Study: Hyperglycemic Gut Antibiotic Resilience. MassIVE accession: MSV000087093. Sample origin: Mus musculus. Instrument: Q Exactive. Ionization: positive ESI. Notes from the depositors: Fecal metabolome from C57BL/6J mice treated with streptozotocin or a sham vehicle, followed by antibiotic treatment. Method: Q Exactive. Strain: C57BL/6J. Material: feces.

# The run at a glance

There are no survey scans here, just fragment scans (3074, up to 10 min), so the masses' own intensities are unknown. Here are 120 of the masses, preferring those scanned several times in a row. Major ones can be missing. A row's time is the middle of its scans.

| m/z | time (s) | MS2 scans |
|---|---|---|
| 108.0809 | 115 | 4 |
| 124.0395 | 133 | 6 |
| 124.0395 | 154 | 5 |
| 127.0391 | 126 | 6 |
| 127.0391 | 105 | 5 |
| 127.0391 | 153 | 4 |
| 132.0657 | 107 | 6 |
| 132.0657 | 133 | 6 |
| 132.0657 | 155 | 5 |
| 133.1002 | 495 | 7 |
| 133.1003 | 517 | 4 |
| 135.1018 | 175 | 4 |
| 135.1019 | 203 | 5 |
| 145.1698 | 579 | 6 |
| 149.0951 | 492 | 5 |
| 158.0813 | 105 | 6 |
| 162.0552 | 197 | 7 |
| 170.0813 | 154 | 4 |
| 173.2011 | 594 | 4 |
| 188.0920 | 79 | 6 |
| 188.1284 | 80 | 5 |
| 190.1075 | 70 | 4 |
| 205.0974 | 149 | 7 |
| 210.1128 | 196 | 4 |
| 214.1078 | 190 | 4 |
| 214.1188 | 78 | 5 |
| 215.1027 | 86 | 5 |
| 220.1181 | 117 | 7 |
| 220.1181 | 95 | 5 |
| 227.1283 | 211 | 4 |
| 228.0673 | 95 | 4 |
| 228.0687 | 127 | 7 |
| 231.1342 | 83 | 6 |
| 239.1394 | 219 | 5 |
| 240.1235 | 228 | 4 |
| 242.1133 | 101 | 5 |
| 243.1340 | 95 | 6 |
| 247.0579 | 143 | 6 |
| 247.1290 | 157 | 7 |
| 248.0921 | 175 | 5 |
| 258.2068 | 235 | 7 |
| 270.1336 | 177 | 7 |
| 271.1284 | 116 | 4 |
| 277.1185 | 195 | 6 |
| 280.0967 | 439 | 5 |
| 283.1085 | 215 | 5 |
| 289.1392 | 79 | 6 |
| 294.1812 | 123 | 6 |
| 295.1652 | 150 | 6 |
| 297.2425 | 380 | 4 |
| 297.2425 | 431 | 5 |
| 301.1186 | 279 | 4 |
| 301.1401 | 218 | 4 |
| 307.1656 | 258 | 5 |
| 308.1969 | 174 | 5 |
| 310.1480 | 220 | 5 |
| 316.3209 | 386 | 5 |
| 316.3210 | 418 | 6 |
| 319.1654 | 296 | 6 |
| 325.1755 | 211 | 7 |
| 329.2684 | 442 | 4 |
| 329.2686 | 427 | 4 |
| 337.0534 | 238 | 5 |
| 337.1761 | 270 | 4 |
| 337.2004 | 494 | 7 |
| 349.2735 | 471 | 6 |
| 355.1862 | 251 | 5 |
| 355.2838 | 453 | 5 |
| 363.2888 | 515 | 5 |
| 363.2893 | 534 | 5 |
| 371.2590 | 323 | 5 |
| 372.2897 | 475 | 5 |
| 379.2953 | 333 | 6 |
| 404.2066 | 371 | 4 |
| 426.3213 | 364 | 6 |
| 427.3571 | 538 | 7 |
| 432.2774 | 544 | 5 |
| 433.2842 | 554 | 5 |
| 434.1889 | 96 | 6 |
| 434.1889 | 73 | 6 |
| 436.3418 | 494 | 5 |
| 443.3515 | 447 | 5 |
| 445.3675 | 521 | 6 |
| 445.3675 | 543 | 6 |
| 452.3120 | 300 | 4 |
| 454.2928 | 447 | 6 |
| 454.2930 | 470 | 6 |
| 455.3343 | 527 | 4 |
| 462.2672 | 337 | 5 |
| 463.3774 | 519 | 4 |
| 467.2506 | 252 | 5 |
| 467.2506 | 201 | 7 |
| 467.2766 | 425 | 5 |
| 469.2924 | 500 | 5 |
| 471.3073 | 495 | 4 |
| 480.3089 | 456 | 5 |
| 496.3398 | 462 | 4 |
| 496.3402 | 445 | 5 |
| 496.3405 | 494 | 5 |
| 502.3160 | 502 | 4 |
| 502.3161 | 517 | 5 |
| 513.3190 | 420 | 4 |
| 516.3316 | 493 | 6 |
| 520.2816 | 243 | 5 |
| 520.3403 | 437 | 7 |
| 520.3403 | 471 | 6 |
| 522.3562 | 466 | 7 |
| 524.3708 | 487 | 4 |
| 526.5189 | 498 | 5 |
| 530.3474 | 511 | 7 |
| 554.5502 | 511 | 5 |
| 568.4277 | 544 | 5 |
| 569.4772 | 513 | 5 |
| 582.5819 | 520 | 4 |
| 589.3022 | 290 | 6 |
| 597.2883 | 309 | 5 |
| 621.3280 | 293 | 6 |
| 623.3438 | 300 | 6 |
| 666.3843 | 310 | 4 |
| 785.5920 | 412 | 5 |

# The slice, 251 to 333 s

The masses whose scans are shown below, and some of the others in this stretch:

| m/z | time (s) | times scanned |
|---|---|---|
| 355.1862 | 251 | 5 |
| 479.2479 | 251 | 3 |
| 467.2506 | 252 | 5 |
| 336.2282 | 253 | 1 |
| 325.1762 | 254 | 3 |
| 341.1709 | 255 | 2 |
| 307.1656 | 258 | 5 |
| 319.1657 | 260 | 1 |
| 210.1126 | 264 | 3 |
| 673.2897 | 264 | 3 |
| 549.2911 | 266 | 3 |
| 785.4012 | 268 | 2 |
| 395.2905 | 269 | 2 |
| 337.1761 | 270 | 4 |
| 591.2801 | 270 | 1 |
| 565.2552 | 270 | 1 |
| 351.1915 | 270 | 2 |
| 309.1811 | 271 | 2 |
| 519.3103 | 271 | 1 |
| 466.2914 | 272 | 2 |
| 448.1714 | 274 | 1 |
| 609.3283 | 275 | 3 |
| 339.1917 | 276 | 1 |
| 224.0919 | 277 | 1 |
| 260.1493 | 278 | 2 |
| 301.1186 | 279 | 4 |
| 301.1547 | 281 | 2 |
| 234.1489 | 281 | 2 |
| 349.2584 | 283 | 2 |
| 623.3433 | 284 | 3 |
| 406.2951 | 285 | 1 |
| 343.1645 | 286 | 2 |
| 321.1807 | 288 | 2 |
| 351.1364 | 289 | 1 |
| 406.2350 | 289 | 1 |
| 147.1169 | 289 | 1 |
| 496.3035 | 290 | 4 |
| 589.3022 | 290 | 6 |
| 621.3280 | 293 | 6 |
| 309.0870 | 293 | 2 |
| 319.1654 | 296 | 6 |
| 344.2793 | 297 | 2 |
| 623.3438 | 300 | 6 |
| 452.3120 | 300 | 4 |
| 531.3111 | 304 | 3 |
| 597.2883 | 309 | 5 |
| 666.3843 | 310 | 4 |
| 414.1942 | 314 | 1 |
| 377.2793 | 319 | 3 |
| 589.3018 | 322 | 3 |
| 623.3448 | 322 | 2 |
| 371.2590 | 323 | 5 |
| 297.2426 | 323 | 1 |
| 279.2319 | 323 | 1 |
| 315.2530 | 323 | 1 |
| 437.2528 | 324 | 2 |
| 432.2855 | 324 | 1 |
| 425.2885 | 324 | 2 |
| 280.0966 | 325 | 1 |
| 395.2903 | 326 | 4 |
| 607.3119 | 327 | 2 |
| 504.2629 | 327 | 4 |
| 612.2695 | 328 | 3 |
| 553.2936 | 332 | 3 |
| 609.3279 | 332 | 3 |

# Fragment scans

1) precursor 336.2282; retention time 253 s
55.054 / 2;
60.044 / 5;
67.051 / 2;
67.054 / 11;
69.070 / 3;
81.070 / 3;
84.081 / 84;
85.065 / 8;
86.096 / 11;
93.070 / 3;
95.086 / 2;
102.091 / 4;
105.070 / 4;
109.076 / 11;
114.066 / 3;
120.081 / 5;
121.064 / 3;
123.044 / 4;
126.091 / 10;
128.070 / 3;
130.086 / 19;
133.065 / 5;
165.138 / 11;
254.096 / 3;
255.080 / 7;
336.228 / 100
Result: Tentative formulas, best first: C18H30N3O3+, score 0.39. Low-mass fragments fit 130.086 C6H12NO2+, 126.091 C7H12NO+, 120.081 C8H10N+, 109.076 C6H9N2+, 86.096 C5H12N+, 85.065 C5H9O+, 84.081 C5H10N+, 67.054 C5H7+, 60.044 C2H6NO+.

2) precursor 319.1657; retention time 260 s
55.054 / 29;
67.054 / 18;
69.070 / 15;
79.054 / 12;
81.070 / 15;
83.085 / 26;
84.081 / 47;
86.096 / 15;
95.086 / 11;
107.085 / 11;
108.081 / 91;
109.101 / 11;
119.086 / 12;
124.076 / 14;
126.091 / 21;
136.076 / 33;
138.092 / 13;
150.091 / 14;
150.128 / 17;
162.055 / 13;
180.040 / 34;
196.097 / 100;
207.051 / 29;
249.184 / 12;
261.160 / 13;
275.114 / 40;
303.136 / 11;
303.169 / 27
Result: Likely formula C17H22N2O4 ([M+H]+, ion C17H23N2O4+). A better scan would help confirm this.
Structure candidates for C17H22N2O4 [M+H]+, most likely first: CCc1c(Cc2[nH]c(C(=O)O)c(C)c2CC)[nH]c(C(=O)O)c1C, p=0.16 | not listed, p=0.84
Peaks: 55.054 = C4H7+ | 67.054 = C5H7+ | 69.070 = C5H9+ | 79.054 = C6H7+ | 81.070 = C6H9+ | 83.085 = C6H11+ | 84.081 = C5H10N+ | 86.096 = C5H12N+ | 95.086 = C7H11+ | 107.085 = C8H11+ | 108.081 = C7H10N+ | 109.101 = C8H13+ | 119.086 = C9H11+ | 124.076 = C7H10NO+ (loss of C10H13NO3) | 126.091 = C7H12NO+ (loss of C10H11NO3) | 136.076 = C8H10NO+ (loss of C9H13NO3) | 138.092 = C8H12NO+ (loss of C9H11NO3) | 150.091 = C9H12NO+ (loss of C8H11NO3) | 150.128 = C10H16N+ (loss of C7H7NO4) | 162.055 = C9H8NO2+ (loss of C8H15NO2) | 196.097 = C10H14NO3+ (loss of C7H9NO) | 261.160 = C15H21N2O2+ (loss of C2H2O2) | 275.114 = C15H17NO4+•

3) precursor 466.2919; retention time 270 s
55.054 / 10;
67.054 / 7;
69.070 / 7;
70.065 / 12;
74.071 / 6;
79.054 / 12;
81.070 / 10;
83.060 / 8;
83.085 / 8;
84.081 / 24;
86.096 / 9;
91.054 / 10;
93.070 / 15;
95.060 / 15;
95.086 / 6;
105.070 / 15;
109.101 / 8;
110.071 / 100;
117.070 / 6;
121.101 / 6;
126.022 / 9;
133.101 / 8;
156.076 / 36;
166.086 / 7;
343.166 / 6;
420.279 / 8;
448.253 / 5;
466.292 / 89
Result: Tentative formulas, best first: C24H40N3O6+, score 0.30. Low-mass fragments fit 156.076 C6H10N3O2+, 133.101 C10H13+, 121.101 C9H13+, 117.070 C9H9+, 110.071 C5H8N3+, 109.101 C8H13+, 105.070 C8H9+, 95.086 C7H11+, 95.060 C5H7N2+, 93.070 C7H9+, 91.054 C7H7+, 86.096 C5H12N+, 84.081 C5H10N+, 83.085 C6H11+, 83.060 C4H7N2+, 81.070 C6H9+, 79.054 C6H7+, 74.071 C2H8N3+, 70.065 C4H8N+, 69.070 C5H9+, 67.054 C5H7+, 55.054 C4H7+.

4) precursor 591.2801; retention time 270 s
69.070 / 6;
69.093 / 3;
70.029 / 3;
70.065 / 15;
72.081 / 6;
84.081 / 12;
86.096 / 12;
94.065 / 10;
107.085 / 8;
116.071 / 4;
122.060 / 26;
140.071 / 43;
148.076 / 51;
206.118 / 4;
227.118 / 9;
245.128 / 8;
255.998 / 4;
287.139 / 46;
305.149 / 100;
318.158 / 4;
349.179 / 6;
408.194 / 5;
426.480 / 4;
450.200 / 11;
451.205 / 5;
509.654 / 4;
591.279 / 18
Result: Ion formula probably C32H39N4O7+.
Peaks: 69.070 = C5H9+ | 70.065 = C4H8N+ | 72.081 = C4H10N+ | 84.081 = C5H10N+ | 86.096 = C5H12N+ | 94.065 = C6H8N+ | 107.085 = C8H11+ | 116.071 = C5H10NO2+ | 122.060 = C7H8NO+ | 140.071 = C7H10NO2+ | 148.076 = C9H10NO+ | 227.118 = C14H15N2O+ | 245.128 = C14H17N2O2+ | 287.139 = C16H19N2O3+ | 305.149 = C16H21N2O4+ | 349.179 = C23H25O3+ | 450.200 = C25H28N3O5+ (loss of C7H11NO2) | 591.279 = C32H39N4O7+ precursor

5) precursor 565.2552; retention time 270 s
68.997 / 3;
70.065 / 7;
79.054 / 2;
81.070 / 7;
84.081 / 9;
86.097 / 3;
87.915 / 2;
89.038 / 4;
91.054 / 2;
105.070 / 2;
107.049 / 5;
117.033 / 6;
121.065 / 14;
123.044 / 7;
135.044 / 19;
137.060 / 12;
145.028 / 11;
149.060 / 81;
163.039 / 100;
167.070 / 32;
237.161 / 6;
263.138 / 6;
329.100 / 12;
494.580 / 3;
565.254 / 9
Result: Tentative formulas, best first: C31H37N2O8+, score 0.13. Low-mass fragments fit 123.044 C7H7O2+, 121.065 C8H9O+, 107.049 C7H7O+, 84.081 C5H10N+, 81.070 C6H9+, 70.065 C4H8N+.

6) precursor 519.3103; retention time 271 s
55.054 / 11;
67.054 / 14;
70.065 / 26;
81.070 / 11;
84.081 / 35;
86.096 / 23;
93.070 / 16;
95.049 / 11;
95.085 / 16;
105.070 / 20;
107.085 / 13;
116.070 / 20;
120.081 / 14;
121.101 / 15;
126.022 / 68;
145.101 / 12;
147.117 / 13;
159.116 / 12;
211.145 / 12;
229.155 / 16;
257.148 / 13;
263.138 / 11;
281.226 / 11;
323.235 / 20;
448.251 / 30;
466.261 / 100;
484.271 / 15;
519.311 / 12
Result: Likely formula C25H43NO7S ([M+NH4]+, ion C25H47N2O7S+). Likely class: Steroids and steroid derivatives.
Structure candidates for C25H43NO7S [M+NH4]+, most likely first: CC(CC(=O)NCCS(=O)(=O)O)C1CCC2C3C(O)CC4CC(O)CCC4(C)C3CC(O)C12C, p=0.16 | CC(CC(=O)NCCS(=O)(=O)O)C1CCC2C3C(O)C(O)C4CC(O)CCC4(C)C3CCC12C (in silico), p=0.12 | CC12CCC(O)CC1CC(O)C1C2CC(O)C2(C)C(CCCC(=O)NCCS(=O)(=O)O)CCC12, p=0.04 | not listed, p=0.68
Peaks: 55.054 = C4H7+ | 67.054 = C5H7+ | 70.065 = C4H8N+ | 81.070 = C6H9+ | 84.081 = C5H10N+ | 86.096 = C5H12N+ | 93.070 = C7H9+ | 95.049 = C6H7O+ | 95.085 = C7H11+ | 105.070 = C8H9+ | 107.085 = C8H11+ | 116.070 = C5H10NO2+ | 120.081 = C8H10N+ | 121.101 = C9H13+ | 126.022 = C2H8NO3S+ | 145.101 = C11H13+ | 147.117 = C11H15+ | 159.116 = C12H15+ | 229.155 = C11H21N2O3+ | 263.138 = C14H19N2O3+ | 281.226 = C21H29+ | 323.235 = C15H35N2O3S+ (loss of C10H12O4) | 448.251 = C25H38NO4S+ | 466.261 = C25H40NO5S+ (loss of 2 H2O + NH3) | 484.271 = C25H42NO6S+ (loss of H2O + NH3) | 519.311 = C25H47N2O7S+ precursor

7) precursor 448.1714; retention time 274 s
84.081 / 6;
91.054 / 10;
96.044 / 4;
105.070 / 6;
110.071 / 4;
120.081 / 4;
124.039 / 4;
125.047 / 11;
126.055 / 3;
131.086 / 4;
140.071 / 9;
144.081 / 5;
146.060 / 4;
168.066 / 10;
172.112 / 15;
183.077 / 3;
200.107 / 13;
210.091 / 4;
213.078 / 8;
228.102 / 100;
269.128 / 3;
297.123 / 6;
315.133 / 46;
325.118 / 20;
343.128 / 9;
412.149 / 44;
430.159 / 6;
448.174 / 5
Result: Ion C21H26N3O8+; neutral C21H25N3O8, RDBE 11; structure open.
Peaks: 84.081 = C5H10N+ | 91.054 = C7H7+ | 96.044 = C5H6NO+ | 105.070 = C8H9+ | 110.071 = C5H8N3+ | 120.081 = C8H10N+ | 124.039 = C6H6NO2+ | 125.047 = C6H7NO2+• | 131.086 = C10H11+ | 140.071 = C7H10NO2+ | 144.081 = C10H10N+ | 168.066 = C8H10NO3+ | 172.112 = C12H14N+ | 200.107 = C13H14NO+ | 210.091 = C14H12NO+ | 228.102 = C14H14NO2+ | 297.123 = C17H17N2O3+ (loss of C4H9NO5) | 315.133 = C17H19N2O4+ (loss of C4H7NO4) | 325.118 = C18H17N2O4+ (loss of C3H9NO4) | 343.128 = C18H19N2O5+ (loss of C3H7NO3) | 412.149 = C21H22N3O6+ (loss of 2 H2O) | 430.159 = C21H24N3O7+ (loss of H2O) | 448.174 = C21H26N3O8+ precursor

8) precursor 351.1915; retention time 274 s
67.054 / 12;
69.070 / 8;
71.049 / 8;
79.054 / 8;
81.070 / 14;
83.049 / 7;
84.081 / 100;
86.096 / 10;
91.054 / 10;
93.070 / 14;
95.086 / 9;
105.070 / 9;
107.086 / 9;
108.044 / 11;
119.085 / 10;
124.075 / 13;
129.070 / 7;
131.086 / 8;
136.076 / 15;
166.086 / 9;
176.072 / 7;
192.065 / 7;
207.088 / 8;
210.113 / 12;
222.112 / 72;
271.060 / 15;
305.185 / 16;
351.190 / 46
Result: Likely formula C18H26N2O5 ([M+H]+, ion C18H27N2O5+).
Peaks: 67.054 = C5H7+ | 69.070 = C5H9+ | 71.049 = C4H7O+ | 79.054 = C6H7+ | 81.070 = C6H9+ | 83.049 = C5H7O+ | 84.081 = C5H10N+ | 86.096 = C5H12N+ | 91.054 = C7H7+ | 93.070 = C7H9+ | 95.086 = C7H11+ | 105.070 = C8H9+ | 107.086 = C8H11+ | 108.044 = C6H6NO+ | 119.085 = C9H11+ | 124.075 = C7H10NO+ | 129.070 = C10H9+ | 131.086 = C10H11+ | 136.076 = C8H10NO+ | 166.086 = C9H12NO2+ (loss of C9H15NO3) | 192.065 = C10H10NO3+ (loss of C8H17NO2) | 210.113 = C11H16NO3+ (loss of C7H11NO2) | 222.112 = C12H16NO3+ (loss of C6H11NO2) | 305.185 = C17H25N2O3+ (loss of CH2O2) | 351.190 = C18H27N2O5+ precursor

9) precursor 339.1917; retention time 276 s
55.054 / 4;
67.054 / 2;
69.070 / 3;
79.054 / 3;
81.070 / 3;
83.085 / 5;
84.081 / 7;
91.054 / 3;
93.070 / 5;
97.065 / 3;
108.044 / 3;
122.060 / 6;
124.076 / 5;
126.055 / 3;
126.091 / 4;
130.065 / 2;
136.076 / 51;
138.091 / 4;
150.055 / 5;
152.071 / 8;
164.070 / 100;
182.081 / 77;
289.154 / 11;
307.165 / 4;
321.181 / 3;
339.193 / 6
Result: Ion formula probably C17H27N2O5+. Another ion of the same compound would help confirm this.
Peaks: 55.054 = C4H7+ | 83.085 = C6H11+ | 84.081 = C5H10N+ | 93.070 = C7H9+ | 122.060 = C7H8NO+ | 124.076 = C7H10NO+ | 126.091 = C7H12NO+ | 136.076 = C8H10NO+ | 150.055 = C8H8NO2+ (loss of C9H19NO3) | 152.071 = C8H10NO2+ (loss of C9H17NO3) | 164.070 = C9H10NO2+ (loss of C8H17NO3) | 182.081 = C9H12NO3+ (loss of C8H15NO2) | 289.154 = C16H21N2O3+ | 339.193 = C17H27N2O5+ precursor

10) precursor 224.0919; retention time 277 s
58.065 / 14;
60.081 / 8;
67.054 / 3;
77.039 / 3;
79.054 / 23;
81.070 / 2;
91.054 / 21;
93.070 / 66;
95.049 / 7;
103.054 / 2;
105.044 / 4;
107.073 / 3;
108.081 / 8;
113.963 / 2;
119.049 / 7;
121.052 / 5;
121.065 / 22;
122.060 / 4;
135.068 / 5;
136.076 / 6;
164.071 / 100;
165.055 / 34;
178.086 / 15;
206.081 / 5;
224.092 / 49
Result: Ion formula C11H14NO4+; adduct and structure open.
Peaks: 58.065 = C3H8N+ (loss of C8H6O4) | 60.081 = C3H10N+ (loss of C8H4O4) | 79.054 = C6H7+ (loss of C5H7NO4) | 91.054 = C7H7+ (loss of C4H7NO4) | 93.070 = C7H9+ (loss of C4H5NO4) | 95.049 = C6H7O+ (loss of C5H7NO3) | 108.081 = C7H10N+ (loss of C4H4O4) | 119.049 = C8H7O+ (loss of C3H7NO3) | 121.065 = C8H9O+ (loss of C3H5NO3) | 136.076 = C8H10NO+ (loss of C3H4O3) | 164.071 = C9H10NO2+ (loss of C2H4O2) | 165.055 = C9H9O3+ (loss of C2H5NO) | 178.086 = C10H12NO2+ (loss of CH2O2) | 206.081 = C11H12NO3+ (loss of H2O) | 224.092 = C11H14NO4+ precursor

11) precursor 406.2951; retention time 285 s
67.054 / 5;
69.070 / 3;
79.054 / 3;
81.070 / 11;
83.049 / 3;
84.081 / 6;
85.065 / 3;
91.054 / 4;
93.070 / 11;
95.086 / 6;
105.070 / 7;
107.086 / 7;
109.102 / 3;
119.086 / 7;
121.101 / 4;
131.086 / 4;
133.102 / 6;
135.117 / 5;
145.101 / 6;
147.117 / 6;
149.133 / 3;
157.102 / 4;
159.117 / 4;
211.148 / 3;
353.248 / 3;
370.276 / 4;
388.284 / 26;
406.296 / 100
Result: Ion formula C24H40NO4+; adduct and structure open.
Structure candidates for C24H39NO4 [M+H]+, most likely first: CC12CCC3C(CCC4CC(=O)C(=CN(CCO)CCO)CC43C)C1CCC2O, p=0.24 | CC(CCC(=O)O)C1CCC2C3C(=NO)CC4CC(O)CCC4(C)C3CCC12C, p=0.12 | CC(CCC(=O)O)C1CCC2C3NC(=O)CC4CC(O)CCC4(C)C3CCC12C, p=0.07 | CC(CCC(=O)O)C1CCC2C3CCC4CC(O)CCC4(C)C3CC(=O)NC12C, p=0.07 | not listed, p=0.50
Peaks: 67.054 = C5H7+ | 69.070 = C5H9+ | 79.054 = C6H7+ | 81.070 = C6H9+ | 83.049 = C5H7O+ | 84.081 = C5H10N+ | 85.065 = C5H9O+ | 91.054 = C7H7+ | 93.070 = C7H9+ | 95.086 = C7H11+ | 105.070 = C8H9+ | 107.086 = C8H11+ | 109.102 = C8H13+ | 119.086 = C9H11+ | 121.101 = C9H13+ | 131.086 = C10H11+ | 133.102 = C10H13+ | 135.117 = C10H15+ | 145.101 = C11H13+ | 147.117 = C11H15+ | 149.133 = C11H17+ | 157.102 = C12H13+ | 159.117 = C12H15+ | 211.148 = C16H19+ | 353.248 = C24H33O2+ (loss of 2 H2O + NH3) | 388.284 = C24H38NO3+ (loss of H2O) | 406.296 = C24H40NO4+ precursor

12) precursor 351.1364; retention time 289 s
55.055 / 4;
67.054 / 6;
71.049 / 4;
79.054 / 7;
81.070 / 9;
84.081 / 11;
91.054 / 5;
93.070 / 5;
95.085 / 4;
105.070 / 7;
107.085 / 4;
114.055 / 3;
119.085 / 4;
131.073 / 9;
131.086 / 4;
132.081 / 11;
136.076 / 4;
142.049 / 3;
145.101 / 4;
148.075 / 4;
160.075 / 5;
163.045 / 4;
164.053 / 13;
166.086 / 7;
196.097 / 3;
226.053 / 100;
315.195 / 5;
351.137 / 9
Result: Tentative formulas, best first: C17H23N2O4S+, score 0.14. Low-mass fragments fit 132.081 C9H10N+, 105.070 C8H9+, 93.070 C7H9+, 84.081 C5H10N+, 81.070 C6H9+, 79.054 C6H7+, 67.054 C5H7+.

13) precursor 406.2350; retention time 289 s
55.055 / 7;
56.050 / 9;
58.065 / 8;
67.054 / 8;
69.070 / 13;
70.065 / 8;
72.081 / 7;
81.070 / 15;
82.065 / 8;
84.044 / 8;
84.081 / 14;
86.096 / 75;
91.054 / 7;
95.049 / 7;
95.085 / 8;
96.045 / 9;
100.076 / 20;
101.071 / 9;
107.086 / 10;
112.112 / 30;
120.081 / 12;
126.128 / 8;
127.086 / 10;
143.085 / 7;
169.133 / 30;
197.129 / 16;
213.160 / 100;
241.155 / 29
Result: Likely formula C21H31N3O5 ([M+H]+, ion C21H32N3O5+).
Peaks: 55.055 = C4H7+ | 56.050 = C3H6N+ | 58.065 = C3H8N+ | 67.054 = C5H7+ | 69.070 = C5H9+ | 70.065 = C4H8N+ | 72.081 = C4H10N+ | 81.070 = C6H9+ | 82.065 = C5H8N+ | 84.044 = C4H6NO+ | 84.081 = C5H10N+ | 86.096 = C5H12N+ | 91.054 = C7H7+ | 95.049 = C6H7O+ | 95.085 = C7H11+ | 96.045 = C5H6NO+ | 100.076 = C5H10NO+ | 101.071 = C4H9N2O+ | 107.086 = C8H11+ | 112.112 = C7H14N+ | 120.081 = C8H10N+ | 126.128 = C8H16N+ | 127.086 = C6H11N2O+ | 143.085 = C11H11+ | 169.133 = C9H17N2O+ | 197.129 = C10H17N2O2+ | 213.160 = C11H21N2O2+ (loss of C10H11NO3) | 241.155 = C12H21N2O3+ (loss of C9H11NO2)

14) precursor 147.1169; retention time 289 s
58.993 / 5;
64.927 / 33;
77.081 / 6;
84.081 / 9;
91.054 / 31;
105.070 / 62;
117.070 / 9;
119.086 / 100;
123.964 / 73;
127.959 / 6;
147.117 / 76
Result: Ion formula C11H15+; adduct and structure open.
Structure candidates for C11H16O [M+H-H2O]+, most likely first: p-tert-Butylbenzyl alcohol, CC(C)(C)c1ccc(CO)cc1, p=0.35 | 2-tert-butyl-4-methylidenecyclohexa-2,5-dien-1-ol, C=C1C=CC(O)C(C(C)(C)C)=C1, p=0.05 | not listed, p=0.60
Peaks: 91.054 = C7H7+ (loss of C4H8) | 105.070 = C8H9+ (loss of C3H6) | 117.070 = C9H9+ (loss of C2H6) | 119.086 = C9H11+ (loss of C2H4) | 147.117 = C11H15+ precursor

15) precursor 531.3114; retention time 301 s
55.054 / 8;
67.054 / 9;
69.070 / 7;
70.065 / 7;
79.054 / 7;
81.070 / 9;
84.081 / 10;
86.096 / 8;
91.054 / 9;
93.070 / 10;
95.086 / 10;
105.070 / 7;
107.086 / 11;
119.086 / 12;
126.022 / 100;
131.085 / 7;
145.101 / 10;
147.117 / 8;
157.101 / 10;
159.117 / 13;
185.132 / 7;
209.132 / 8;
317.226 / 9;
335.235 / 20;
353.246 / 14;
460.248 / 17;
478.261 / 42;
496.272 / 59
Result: Level 3: related to the [M+NH4]+ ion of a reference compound, CC(CCC(=O)O)C1CCC2C3C(O)CC4CC(NCCS(=O)(=O)O)CCC4(C)C3CCC12C, with +O -H2 (+13.9793 Da). Likely C26H43NO7S, observed as [M+NH4]+. The scaffold is a hypothesis.
Peaks: 81.070 = C6H9+ | 93.070 = C7H9+ | 95.086 = C7H11+ | 105.070 = C8H9+ | 107.086 = C8H11+ | 119.086 = C9H11+ | 126.022 = C2H8NO3S+ | 131.085 = C10H11+ | 145.101 = C11H13+ | 147.117 = C11H15+ | 159.117 = C12H15+ | 185.132 = C14H17+ | 460.248 = C23H40O7S+• | 478.261 = C26H40NO5S+ (loss of 2 H2O + NH3) | 496.272 = C26H42NO6S+ (loss of H2O + NH3)

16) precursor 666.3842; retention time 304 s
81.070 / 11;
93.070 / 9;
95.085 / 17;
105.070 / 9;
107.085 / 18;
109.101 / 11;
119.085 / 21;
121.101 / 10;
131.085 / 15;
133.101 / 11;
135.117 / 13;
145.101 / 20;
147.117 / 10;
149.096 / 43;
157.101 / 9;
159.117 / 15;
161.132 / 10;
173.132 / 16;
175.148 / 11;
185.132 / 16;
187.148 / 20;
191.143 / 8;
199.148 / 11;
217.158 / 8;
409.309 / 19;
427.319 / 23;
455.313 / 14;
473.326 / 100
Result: Likely formula C35H52O11 ([M+NH4]+, ion C35H56NO11+).
Peaks: 81.070 = C6H9+ | 93.070 = C7H9+ | 95.085 = C7H11+ | 105.070 = C8H9+ | 107.085 = C8H11+ | 109.101 = C8H13+ | 119.085 = C9H11+ | 121.101 = C9H13+ | 131.085 = C10H11+ | 133.101 = C10H13+ | 135.117 = C10H15+ | 145.101 = C11H13+ | 147.117 = C11H15+ | 149.096 = C10H13O+ | 157.101 = C12H13+ | 159.117 = C12H15+ | 161.132 = C12H17+ | 173.132 = C13H17+ | 175.148 = C13H19+ | 185.132 = C14H17+ | 187.148 = C14H19+ | 191.143 = C13H19O+ | 199.148 = C15H19+ | 217.158 = C15H21O+ | 409.309 = C28H41O2+ | 427.319 = C28H43O3+ | 455.313 = C29H43O4+ | 473.326 = C29H45O5+ (loss of C6H11NO6)

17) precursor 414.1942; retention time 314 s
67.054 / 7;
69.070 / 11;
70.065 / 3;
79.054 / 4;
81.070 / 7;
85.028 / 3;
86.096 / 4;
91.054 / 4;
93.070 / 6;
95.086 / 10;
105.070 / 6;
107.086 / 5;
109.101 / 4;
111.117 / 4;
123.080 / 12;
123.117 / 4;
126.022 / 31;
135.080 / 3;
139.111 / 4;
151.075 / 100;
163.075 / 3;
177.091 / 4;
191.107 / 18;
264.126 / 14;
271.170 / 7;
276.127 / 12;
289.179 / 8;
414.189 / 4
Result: Likely formula C20H31NO6S ([M+H]+, ion C20H32NO6S+). Likely class: Benzopyrans.
Structure candidates for C20H31NO6S [M+H]+, most likely first: Cc1c(O)cc2c(c1C)OC(C)(CCCC(C)C(=O)NCCS(=O)(=O)O)CC2 (in silico), p=0.21 | not listed, p=0.79
Peaks: 67.054 = C5H7+ | 69.070 = C5H9+ | 81.070 = C6H9+ | 91.054 = C7H7+ | 93.070 = C7H9+ | 95.086 = C7H11+ | 105.070 = C8H9+ | 107.086 = C8H11+ | 123.080 = C8H11O+ | 123.117 = C9H15+ | 126.022 = C2H8NO3S+ | 151.075 = C9H11O2+ | 191.107 = C12H15O2+ | 264.126 = C11H22NO4S+ (loss of C9H10O2) | 271.170 = C18H23O2+ | 276.127 = C12H22NO4S+ (loss of C8H10O2) | 289.179 = C18H25O3+ (loss of C2H7NO3S)

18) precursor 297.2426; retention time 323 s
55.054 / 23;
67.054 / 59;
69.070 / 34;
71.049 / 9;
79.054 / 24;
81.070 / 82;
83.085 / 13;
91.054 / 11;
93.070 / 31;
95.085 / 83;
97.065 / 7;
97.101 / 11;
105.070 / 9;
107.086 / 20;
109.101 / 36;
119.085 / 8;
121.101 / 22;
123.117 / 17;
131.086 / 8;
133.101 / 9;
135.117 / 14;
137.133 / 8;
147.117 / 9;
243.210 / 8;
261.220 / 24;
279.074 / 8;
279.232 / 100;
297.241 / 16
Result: A weak lead: FA 18:1;O2, C18H34O4, [M+H-H2O]+.
Peaks: 55.054 = C4H7+ | 67.054 = C5H7+ | 69.070 = C5H9+ | 71.049 = C4H7O+ | 79.054 = C6H7+ | 81.070 = C6H9+ | 83.085 = C6H11+ | 91.054 = C7H7+ | 93.070 = C7H9+ | 95.085 = C7H11+ | 97.065 = C6H9O+ | 97.101 = C7H13+ | 105.070 = C8H9+ | 107.086 = C8H11+ (loss of C10H22O3) | 109.101 = C8H13+ (loss of C10H20O3) | 119.085 = C9H11+ | 121.101 = C9H13+ (loss of C9H20O3) | 123.117 = C9H15+ (loss of C9H18O3) | 131.086 = C10H11+ | 133.101 = C10H13+ | 135.117 = C10H15+ (loss of C8H18O3) | 137.133 = C10H17+ (loss of C8H16O3) | 147.117 = C11H15+ | 243.210 = C18H27+ (loss of 3 H2O) | 261.220 = C18H29O+ (loss of 2 H2O) | 279.232 = C18H31O2+ (loss of H2O) | 297.241 = C18H33O3+ precursor

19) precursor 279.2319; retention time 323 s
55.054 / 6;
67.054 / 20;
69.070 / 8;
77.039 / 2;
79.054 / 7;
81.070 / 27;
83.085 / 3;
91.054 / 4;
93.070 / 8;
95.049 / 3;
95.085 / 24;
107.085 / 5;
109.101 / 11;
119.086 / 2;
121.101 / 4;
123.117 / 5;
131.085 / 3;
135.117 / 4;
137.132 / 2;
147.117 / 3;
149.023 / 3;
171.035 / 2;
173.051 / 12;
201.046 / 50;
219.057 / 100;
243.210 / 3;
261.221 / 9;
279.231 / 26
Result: Ion formula C18H31O2+; adduct and structure open.

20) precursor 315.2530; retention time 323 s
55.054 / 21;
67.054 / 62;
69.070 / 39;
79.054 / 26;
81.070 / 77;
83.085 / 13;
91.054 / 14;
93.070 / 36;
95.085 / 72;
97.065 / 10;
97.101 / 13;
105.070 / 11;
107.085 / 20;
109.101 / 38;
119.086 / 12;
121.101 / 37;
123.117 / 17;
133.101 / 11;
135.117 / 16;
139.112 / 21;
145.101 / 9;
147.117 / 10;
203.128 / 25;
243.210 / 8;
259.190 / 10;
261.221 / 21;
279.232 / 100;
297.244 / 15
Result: A weak lead: FA 18:1;O2, C18H34O4, [M+H]+.
Peaks: 55.054 = C4H7+ | 67.054 = C5H7+ | 69.070 = C5H9+ | 79.054 = C6H7+ | 81.070 = C6H9+ | 83.085 = C6H11+ | 91.054 = C7H7+ | 93.070 = C7H9+ | 95.085 = C7H11+ | 97.065 = C6H9O+ | 97.101 = C7H13+ | 105.070 = C8H9+ | 107.085 = C8H11+ | 109.101 = C8H13+ | 119.086 = C9H11+ | 121.101 = C9H13+ | 123.117 = C9H15+ (loss of C9H20O4) | 133.101 = C10H13+ | 135.117 = C10H15+ | 139.112 = C9H15O+ (loss of C9H20O3) | 145.101 = C11H13+ | 147.117 = C11H15+ | 203.128 = C10H19O4+ (loss of C8H16) | 243.210 = C18H27+ | 259.190 = C14H27O4+ (loss of C4H8) | 261.221 = C18H29O+ (loss of 3 H2O) | 279.232 = C18H31O2+ (loss of 2 H2O)

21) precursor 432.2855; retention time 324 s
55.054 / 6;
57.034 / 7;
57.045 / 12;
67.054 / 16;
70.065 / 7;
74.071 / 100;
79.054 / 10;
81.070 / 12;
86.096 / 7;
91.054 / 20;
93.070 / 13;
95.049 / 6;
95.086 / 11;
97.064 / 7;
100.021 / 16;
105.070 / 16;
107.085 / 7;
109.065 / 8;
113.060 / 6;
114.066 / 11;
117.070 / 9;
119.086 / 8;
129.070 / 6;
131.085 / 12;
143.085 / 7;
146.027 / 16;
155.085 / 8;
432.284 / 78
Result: Tentative formulas, best first: C24H38N3O4+, score 0.51. If right, neutral C24H37N3O4, [M+H]+. Assuming C24H38N3O4+: fragments: 155.085 C12H11+, 143.085 C11H11+, 131.085 C10H11+, 129.070 C10H9+, 119.086 C9H11+, 117.070 C9H9+, 114.066 C4H8N3O+, 113.060 C6H9O2+, 109.065 C7H9O+, 107.085 C8H11+, 105.070 C8H9+, 97.064 C6H9O+, 95.086 C7H11+, 95.049 C6H7O+, 93.070 C7H9+, 91.054 C7H7+, 86.096 C5H12N+, 81.070 C6H9+, 79.054 C6H7+, 70.065 C4H8N+, 67.054 C5H7+, 57.045 C2H5N2+, 57.034 C3H5O+, 55.054 C4H7+.

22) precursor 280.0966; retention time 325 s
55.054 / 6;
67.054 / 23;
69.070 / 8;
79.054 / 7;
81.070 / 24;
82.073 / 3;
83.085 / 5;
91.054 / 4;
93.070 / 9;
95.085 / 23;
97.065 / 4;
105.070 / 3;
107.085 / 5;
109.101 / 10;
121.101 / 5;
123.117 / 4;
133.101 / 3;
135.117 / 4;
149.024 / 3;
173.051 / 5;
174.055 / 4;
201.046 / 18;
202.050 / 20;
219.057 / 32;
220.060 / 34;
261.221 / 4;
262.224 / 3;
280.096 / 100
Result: Precursor loses C6H6 to 202.050. Low-mass fragments fit 133.101 C10H13+, 109.101 C8H13+, 105.070 C8H9+, 97.065 C6H9O+, 95.085 C7H11+, 93.070 C7H9+, 91.054 C7H7+, 83.085 C6H11+, 81.070 C6H9+, 79.054 C6H7+, 69.070 C5H9+, 67.054 C5H7+, 55.054 C4H7+.

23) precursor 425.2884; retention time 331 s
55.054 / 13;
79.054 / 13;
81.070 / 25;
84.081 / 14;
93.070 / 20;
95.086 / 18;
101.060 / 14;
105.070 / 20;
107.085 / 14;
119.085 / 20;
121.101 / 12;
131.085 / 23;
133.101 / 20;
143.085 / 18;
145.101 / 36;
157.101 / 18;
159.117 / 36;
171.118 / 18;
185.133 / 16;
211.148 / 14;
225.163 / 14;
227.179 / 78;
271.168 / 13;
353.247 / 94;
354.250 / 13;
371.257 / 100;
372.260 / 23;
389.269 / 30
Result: Precursor loses 3 H2O to 371.257. Low-mass fragments fit 159.117 C12H15+, 157.101 C12H13+, 145.101 C11H13+, 143.085 C11H11+, 133.101 C10H13+, 131.085 C10H11+, 121.101 C9H13+, 119.085 C9H11+, 107.085 C8H11+, 105.070 C8H9+, 101.060 C5H9O2+, 95.086 C7H11+, 93.070 C7H9+, 84.081 C5H10N+, 81.070 C6H9+, 79.054 C6H7+, 55.054 C4H7+.

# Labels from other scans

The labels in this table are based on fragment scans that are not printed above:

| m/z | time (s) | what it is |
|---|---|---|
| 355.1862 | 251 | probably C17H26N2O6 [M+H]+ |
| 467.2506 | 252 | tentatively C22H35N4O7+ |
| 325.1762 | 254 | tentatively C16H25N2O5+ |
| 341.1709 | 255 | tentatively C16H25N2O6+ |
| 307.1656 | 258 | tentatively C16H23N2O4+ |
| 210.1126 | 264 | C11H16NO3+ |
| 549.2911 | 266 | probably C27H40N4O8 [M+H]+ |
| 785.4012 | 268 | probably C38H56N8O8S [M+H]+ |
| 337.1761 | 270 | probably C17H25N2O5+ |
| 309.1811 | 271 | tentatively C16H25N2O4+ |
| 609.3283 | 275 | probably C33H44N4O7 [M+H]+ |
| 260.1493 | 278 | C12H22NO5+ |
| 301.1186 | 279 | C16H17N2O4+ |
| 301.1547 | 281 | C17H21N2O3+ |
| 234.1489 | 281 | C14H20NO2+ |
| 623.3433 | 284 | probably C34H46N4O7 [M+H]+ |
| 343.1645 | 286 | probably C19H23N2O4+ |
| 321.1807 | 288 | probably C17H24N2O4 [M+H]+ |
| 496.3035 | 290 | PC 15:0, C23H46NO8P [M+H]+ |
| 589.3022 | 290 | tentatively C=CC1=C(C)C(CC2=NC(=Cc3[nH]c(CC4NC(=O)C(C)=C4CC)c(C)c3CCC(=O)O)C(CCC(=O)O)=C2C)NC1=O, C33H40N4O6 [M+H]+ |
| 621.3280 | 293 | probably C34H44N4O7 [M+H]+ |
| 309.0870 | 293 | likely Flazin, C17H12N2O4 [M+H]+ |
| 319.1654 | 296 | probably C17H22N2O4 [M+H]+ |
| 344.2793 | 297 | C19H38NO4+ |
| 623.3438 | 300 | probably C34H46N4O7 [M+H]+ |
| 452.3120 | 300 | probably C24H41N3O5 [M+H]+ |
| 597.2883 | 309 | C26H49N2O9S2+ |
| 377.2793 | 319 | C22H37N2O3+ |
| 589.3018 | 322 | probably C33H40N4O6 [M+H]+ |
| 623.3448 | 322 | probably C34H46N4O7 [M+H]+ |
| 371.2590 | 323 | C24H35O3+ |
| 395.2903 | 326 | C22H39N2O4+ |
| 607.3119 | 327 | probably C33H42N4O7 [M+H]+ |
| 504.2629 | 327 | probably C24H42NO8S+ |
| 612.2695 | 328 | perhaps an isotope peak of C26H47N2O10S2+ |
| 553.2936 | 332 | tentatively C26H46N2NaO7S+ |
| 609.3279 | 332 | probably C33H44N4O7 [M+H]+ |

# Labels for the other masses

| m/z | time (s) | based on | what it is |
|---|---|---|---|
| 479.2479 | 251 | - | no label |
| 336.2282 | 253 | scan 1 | no label |
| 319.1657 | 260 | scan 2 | probably C17H22N2O4 [M+H]+ |
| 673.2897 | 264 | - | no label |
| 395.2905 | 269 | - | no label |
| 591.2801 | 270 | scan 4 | tentatively C32H39N4O7+ |
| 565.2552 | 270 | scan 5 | no label |
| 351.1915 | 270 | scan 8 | probably C18H26N2O5 [M+H]+ |
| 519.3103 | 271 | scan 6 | probably C25H43NO7S [M+NH4]+ |
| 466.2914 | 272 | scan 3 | no label |
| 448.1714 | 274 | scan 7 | C21H26N3O8+ |
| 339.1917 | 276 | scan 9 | tentatively C17H27N2O5+ |
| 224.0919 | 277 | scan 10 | C11H14NO4+ |
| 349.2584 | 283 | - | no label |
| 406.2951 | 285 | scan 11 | C24H40NO4+ |
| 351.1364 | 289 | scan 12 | no label |
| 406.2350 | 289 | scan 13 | probably C21H31N3O5 [M+H]+ |
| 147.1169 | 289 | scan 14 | C11H15+ |
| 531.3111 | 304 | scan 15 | probably C26H43NO7S [M+NH4]+ |
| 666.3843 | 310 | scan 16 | probably C35H52O11 [M+NH4]+ |
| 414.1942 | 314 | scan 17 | probably C20H31NO6S [M+H]+ |
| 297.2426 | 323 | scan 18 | tentatively FA 18:1;O2, C18H34O4 [M+H-H2O]+ |
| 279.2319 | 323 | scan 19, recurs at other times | probably C18H31O2+ (perhaps background, or a peak's tail) |
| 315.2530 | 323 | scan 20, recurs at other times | tentatively FA 18:1;O2, C18H34O4 [M+H]+ (perhaps background, or a peak's tail) |
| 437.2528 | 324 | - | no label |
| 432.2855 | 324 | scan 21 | no label |
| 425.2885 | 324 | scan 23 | no label |
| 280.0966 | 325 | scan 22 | no label |